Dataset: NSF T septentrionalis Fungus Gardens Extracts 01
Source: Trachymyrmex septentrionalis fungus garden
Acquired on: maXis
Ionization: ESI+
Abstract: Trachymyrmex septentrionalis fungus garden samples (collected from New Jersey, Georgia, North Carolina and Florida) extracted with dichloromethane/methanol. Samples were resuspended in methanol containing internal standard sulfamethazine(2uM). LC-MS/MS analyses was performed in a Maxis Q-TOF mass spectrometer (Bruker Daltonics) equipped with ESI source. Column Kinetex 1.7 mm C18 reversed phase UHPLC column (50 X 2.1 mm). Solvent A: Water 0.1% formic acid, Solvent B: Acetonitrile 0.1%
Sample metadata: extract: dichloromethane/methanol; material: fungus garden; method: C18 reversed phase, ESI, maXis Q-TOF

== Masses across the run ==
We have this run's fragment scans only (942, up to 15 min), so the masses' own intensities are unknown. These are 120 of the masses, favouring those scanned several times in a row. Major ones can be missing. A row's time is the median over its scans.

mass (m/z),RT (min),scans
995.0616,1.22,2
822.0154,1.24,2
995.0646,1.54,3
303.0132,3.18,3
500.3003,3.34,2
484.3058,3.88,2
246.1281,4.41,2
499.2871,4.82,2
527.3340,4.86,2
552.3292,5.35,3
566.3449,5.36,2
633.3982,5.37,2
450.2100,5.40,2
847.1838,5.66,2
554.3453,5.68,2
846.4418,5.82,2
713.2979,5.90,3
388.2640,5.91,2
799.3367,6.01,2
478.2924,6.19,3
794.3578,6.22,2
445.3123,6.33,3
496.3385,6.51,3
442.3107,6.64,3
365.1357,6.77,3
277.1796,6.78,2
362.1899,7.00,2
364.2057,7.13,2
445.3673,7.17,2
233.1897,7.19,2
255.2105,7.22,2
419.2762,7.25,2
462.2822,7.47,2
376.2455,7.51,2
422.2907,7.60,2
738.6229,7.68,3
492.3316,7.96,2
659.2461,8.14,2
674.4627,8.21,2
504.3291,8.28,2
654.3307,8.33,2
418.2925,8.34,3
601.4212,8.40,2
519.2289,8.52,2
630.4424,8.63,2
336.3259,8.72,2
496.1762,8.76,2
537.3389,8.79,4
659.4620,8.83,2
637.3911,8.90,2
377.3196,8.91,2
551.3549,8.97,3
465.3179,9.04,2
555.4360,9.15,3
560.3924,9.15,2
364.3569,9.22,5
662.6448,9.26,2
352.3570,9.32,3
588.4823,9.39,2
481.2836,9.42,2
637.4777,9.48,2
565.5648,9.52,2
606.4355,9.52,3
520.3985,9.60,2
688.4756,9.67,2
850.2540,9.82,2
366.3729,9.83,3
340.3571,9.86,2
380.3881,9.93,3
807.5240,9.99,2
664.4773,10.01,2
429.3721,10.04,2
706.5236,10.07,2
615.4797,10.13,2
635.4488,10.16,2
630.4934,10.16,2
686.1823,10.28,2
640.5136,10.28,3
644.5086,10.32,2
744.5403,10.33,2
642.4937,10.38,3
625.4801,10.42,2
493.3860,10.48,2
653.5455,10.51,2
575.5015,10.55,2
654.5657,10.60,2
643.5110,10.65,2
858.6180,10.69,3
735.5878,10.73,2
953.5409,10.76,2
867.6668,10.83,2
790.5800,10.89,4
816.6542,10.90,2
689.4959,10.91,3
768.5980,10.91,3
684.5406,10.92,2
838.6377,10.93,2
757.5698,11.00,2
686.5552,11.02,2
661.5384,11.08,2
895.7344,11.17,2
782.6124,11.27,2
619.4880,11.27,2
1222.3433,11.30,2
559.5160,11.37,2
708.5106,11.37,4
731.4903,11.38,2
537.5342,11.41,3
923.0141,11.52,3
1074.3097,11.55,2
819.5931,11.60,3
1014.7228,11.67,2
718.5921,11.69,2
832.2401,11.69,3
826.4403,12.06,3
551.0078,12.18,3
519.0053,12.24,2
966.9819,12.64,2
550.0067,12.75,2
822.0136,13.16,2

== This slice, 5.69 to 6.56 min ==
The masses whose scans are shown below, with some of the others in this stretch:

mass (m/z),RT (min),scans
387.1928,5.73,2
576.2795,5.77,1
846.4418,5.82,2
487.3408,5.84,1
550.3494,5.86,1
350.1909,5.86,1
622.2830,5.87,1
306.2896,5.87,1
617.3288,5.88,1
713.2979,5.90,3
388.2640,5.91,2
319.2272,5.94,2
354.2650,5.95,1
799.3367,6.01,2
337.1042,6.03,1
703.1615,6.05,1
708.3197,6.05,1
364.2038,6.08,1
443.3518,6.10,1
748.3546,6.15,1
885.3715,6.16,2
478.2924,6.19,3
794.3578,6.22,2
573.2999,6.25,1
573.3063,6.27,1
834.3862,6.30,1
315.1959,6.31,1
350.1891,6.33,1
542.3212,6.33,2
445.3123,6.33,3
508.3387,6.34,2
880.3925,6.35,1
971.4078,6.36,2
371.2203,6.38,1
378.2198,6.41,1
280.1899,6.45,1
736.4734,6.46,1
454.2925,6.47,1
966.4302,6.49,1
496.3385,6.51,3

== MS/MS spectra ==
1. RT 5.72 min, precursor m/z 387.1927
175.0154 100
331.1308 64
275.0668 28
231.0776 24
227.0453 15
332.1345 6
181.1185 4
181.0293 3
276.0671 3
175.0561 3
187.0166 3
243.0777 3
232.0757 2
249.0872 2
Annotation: Ion formula probably C19H32O6P+.
Fragment ions:
  175.0154 = C6H8O4P+
  231.0776 = C10H16O4P+
  275.0668 = C11H16O6P+
  331.1308 = C15H24O6P+ (C4H8 lost)
Possible structures for C19H31O6P [M+H]+ (probability):
  CC(C)(C)c1ccc(OP2(=O)OCC(CO)(CO)CO2)c(C(C)(C)C)c1 (in silico), p=0.18
  other, p=0.82

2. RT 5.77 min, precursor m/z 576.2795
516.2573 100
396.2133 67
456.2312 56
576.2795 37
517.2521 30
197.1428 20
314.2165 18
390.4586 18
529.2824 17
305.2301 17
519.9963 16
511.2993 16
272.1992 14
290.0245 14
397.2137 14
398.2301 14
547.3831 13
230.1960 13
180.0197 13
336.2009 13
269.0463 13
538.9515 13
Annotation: Ion formula probably C30H42NO10+.

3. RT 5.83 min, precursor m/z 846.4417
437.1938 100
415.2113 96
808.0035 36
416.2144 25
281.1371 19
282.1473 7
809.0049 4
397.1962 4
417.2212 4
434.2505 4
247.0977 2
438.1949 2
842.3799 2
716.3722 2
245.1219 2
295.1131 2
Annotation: Ion formula probably C48H64NO12+. Another ion of the same compound would help confirm this.
Fragment ions:
  281.1371 = C15H21O5+
  282.1473 = C18H20NO2+
  415.2113 = C24H31O6+
  437.1938 = C26H29O6+

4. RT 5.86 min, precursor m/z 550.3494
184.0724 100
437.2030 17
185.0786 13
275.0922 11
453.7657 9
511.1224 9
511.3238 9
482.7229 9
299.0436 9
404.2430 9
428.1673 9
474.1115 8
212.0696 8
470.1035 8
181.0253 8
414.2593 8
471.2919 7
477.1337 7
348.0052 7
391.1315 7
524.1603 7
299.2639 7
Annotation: C27H53NO8P+; most likely C27H52NO8P as [M+H]+. No structure assigned.
Fragment ions:
  181.0253 = C5H10O5P+
  184.0724 = C5H15NO4P+
  212.0696 = C13H10NO2+
  275.0922 = C15H15O5+
  414.2593 = C18H41NO7P+

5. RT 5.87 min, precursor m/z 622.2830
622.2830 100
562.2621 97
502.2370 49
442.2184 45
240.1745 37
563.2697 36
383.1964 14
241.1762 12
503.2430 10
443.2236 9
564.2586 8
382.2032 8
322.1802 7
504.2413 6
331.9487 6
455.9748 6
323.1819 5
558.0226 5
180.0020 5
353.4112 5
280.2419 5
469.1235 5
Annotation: Ion formula probably C29H45NNaO12+. This scan alone may not settle the call.
Fragment ions:
  240.1745 = C17H22N+
  322.1802 = C21H24NO2+
  323.1819 = C16H28NaO5+
  442.2184 = C23H33NNaO6+
  562.2621 = C27H41NNaO10+ (C2H4O2 lost)
  622.2830 = C29H45NNaO12+ precursor

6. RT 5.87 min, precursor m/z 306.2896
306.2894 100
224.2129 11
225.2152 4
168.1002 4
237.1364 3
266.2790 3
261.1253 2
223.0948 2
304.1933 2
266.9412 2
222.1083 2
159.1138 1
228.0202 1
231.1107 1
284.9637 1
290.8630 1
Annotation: Composition C19H36N3+; not identified further. This scan alone may not settle the call.

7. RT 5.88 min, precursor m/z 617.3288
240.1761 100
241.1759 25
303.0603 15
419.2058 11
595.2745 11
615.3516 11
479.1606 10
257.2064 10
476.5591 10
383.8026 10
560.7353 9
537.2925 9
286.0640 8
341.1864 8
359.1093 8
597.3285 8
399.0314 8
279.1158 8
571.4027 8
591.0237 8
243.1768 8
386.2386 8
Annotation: Ion formula probably C29H49N2O12+. Another ion of the same compound would help confirm this.

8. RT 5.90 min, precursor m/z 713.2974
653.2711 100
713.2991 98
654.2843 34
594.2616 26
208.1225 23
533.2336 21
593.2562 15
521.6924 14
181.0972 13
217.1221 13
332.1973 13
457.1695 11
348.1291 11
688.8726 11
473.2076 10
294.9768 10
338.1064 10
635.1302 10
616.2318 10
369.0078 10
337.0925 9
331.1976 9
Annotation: Ion formula probably C32H50NaO16+.
Fragment ions:
  217.1221 = C14H17O2+
  332.1973 = C20H28O4+•
  337.0925 = C16H17O8+
  533.2336 = C26H38NaO10+
  594.2616 = C28H43NaO12+•
  654.2843 = C30H47NaO14+•
  713.2991 = C32H50NaO16+ precursor

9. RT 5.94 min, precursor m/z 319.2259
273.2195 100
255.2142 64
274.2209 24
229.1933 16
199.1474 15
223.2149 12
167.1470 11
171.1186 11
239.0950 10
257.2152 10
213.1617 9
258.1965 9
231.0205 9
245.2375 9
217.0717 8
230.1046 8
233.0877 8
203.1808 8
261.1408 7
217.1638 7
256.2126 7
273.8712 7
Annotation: Composition C20H31O3+; not identified further. This scan alone may not settle the call. Some main peaks are unassigned, so the spectrum may be mixed.

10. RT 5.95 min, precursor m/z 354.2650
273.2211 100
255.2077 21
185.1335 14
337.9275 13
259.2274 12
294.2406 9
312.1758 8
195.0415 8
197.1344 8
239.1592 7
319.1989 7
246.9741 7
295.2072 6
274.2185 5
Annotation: C20H36NO4+; most likely C20H32O4 as [M+NH4]+. No structure assigned. This scan alone may not settle the call.
Fragment ions:
  259.2274 = C15H31O3+ (C5H5NO lost)
  273.2211 = C19H29O+

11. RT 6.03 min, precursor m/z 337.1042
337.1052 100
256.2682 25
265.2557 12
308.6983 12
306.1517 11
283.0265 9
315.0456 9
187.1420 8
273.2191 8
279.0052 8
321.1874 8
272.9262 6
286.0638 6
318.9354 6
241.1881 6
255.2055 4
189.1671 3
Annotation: Ion formula probably C18H18NaO5+. Another ion of the same compound would help confirm this.

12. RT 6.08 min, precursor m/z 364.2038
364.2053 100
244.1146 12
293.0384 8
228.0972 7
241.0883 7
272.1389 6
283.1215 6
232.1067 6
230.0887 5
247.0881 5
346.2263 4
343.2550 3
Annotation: Ion formula probably C27H26N+. This scan alone may not settle the call.

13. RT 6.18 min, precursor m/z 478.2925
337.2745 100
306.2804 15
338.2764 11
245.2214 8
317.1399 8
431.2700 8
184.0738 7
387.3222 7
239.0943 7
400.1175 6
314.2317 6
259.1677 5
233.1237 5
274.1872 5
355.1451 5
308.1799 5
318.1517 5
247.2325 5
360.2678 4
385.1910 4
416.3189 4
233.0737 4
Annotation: Composition C23H45NO7P+; not identified further.
Fragment ions:
  184.0738 = C5H15NO4P+
  306.2804 = C20H36NO+
  314.2317 = C17H32NO4+
  337.2745 = C21H37O3+

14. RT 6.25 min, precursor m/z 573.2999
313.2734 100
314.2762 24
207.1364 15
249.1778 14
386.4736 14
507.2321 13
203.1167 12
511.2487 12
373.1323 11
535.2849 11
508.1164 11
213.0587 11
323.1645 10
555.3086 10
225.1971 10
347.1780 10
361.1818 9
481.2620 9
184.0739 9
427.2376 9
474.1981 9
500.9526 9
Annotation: Ion formula probably C25H50O12P+. This scan alone may not settle the call.

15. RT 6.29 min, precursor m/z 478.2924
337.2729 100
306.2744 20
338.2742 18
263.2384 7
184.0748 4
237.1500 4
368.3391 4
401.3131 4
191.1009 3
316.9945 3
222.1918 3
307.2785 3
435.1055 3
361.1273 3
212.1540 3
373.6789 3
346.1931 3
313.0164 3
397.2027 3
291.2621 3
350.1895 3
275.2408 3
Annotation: LPE 18:2, C23H44NO7P, [M+H]+; lysophosphatidylethanolamine by its class-specific fragments.
Fragment ions:
  337.2729 = C21H37O3+

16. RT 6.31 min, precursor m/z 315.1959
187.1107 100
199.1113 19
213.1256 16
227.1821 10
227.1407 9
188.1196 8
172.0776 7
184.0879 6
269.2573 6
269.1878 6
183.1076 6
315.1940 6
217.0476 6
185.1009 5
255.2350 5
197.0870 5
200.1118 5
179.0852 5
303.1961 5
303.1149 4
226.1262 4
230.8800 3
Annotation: Tentatively CC(C)c1ccc2c(c1)C(=O)CC1C(C)(C(=O)O)CCCC21C or a related isomer (C20H26O3, [M+H]+). This scan alone may not settle the call.
Fragment ions:
  187.1107 = C13H15O+
  199.1113 = C14H15O+
  315.1940 = C20H27O3+ precursor
Possible structures for C20H26O3 [M+H]+ (probability):
  CC(C)c1ccc2c(c1)C(=O)CC1C(C)(C(=O)O)CCCC21C, p=0.38
  CC(C)c1ccc2c(c1)C(=O)C(O)C1C(C)(C=O)CCCC21C, p=0.03
  other, p=0.59

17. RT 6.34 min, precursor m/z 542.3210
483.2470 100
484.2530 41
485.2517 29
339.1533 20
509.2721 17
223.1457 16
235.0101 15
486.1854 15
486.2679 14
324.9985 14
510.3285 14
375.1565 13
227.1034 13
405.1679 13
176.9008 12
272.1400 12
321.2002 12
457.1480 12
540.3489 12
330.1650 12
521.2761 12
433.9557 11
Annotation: A weak lead: LPC 18:2, C26H50NO7P, [M+Na]+.

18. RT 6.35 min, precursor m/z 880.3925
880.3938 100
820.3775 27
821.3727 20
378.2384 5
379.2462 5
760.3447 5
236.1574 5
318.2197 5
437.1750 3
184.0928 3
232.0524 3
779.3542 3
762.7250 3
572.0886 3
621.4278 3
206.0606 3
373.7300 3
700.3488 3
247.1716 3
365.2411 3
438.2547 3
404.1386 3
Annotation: Ion formula probably C40H63O21+. The selected precursor is its M+1 isotope peak.

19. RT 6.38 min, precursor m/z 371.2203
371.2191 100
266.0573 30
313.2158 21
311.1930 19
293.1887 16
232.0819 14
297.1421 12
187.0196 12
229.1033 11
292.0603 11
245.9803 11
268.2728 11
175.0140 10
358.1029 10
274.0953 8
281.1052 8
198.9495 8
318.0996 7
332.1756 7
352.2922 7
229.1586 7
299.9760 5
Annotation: Ion formula probably C21H32NaO4+. Another ion of the same compound would help confirm this.

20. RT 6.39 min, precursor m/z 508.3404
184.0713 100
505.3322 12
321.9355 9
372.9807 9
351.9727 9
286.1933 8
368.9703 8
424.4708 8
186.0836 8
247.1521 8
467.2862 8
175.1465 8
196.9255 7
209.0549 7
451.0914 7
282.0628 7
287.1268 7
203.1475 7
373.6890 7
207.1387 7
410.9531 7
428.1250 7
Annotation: Composition C25H51NO7P+; not identified further. This scan alone may not settle the call.

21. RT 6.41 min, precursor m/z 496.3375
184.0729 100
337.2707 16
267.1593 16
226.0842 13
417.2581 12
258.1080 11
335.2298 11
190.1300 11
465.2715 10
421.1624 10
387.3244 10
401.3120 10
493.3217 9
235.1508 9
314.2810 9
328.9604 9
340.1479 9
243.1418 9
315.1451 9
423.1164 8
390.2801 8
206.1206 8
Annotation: Composition C24H51NO7P+; not identified further. This scan alone may not settle the call.
Fragment ions:
  184.0729 = C5H15NO4P+
  226.0842 = C7H17NO5P+
  267.1593 = C15H23O4+

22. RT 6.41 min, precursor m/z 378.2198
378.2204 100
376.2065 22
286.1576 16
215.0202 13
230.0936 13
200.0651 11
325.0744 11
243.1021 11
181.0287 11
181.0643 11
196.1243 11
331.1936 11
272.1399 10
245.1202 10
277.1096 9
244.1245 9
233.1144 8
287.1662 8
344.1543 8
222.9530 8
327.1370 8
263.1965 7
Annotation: Ion formula probably C28H28N+. This scan alone may not settle the call.

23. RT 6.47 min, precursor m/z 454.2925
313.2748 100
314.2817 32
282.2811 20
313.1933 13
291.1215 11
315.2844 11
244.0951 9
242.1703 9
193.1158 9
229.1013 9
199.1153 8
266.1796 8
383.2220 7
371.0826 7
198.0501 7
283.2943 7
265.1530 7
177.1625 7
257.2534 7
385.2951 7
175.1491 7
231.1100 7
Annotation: LPE 16:0, C21H44NO7P, [M+H]+; lysophosphatidylethanolamine by its class-specific fragments.
Fragment ions:
  244.0951 = C7H19NO6P+
  313.2748 = C19H37O3+

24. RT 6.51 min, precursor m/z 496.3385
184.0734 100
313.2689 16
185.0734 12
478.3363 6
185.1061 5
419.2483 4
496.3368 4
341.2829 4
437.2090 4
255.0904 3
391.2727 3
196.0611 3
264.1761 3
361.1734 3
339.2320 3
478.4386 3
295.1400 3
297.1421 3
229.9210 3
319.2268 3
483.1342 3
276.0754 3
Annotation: Composition C24H51NO7P+; not identified further.
Fragment ions:
  184.0734 = C5H15NO4P+
  496.3368 = C24H51NO7P+ precursor

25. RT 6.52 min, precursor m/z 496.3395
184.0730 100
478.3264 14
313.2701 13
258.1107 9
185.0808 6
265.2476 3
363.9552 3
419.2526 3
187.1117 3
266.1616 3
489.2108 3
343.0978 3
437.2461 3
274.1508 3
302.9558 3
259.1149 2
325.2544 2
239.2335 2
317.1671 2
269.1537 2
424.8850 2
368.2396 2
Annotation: Composition C24H51NO7P+; not identified further.
Fragment ions:
  184.0730 = C5H15NO4P+
  185.0808 = C9H13O4+
  258.1107 = C8H21NO6P+

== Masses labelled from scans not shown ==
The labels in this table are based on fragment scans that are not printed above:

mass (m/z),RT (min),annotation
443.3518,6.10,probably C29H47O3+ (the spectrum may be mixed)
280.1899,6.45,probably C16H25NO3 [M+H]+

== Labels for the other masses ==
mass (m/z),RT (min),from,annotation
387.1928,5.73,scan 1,tentatively C19H32O6P+
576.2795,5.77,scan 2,tentatively C30H42NO10+
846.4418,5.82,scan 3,tentatively C48H64NO12+
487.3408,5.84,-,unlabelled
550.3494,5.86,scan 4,probably C27H52NO8P [M+H]+
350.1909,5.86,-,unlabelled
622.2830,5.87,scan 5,tentatively C29H45NNaO12+
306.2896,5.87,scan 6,probably C19H36N3+
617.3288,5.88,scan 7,tentatively C29H49N2O12+
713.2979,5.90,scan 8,tentatively C32H50NaO16+
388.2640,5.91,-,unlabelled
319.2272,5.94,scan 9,probably C20H31O3+ (the spectrum may be mixed)
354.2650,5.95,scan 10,probably C20H32O4 [M+NH4]+
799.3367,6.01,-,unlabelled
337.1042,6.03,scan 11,tentatively C18H18NaO5+
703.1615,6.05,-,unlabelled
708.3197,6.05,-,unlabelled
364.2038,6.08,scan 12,tentatively C27H26N+
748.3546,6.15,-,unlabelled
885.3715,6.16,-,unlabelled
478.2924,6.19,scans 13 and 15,"LPE 18:2, C23H44NO7P [M+H]+"
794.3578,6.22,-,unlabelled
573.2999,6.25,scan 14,tentatively C25H50O12P+
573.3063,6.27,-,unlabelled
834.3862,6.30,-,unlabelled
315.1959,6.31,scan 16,"tentatively CC(C)c1ccc2c(c1)C(=O)CC1C(C)(C(=O)O)CCCC21C or an isomer, C20H26O3 [M+H]+"
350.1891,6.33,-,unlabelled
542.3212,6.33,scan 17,"tentatively LPC 18:2, C26H50NO7P [M+Na]+"
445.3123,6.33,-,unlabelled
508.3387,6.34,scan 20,probably C25H51NO7P+
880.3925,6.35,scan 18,perhaps an isotope peak of C40H63O21+
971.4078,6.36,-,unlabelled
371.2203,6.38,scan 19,tentatively C21H32NaO4+
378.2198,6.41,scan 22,tentatively C28H28N+
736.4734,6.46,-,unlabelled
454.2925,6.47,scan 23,"LPE 16:0, C21H44NO7P [M+H]+"
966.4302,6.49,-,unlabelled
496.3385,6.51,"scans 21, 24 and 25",probably C24H51NO7P+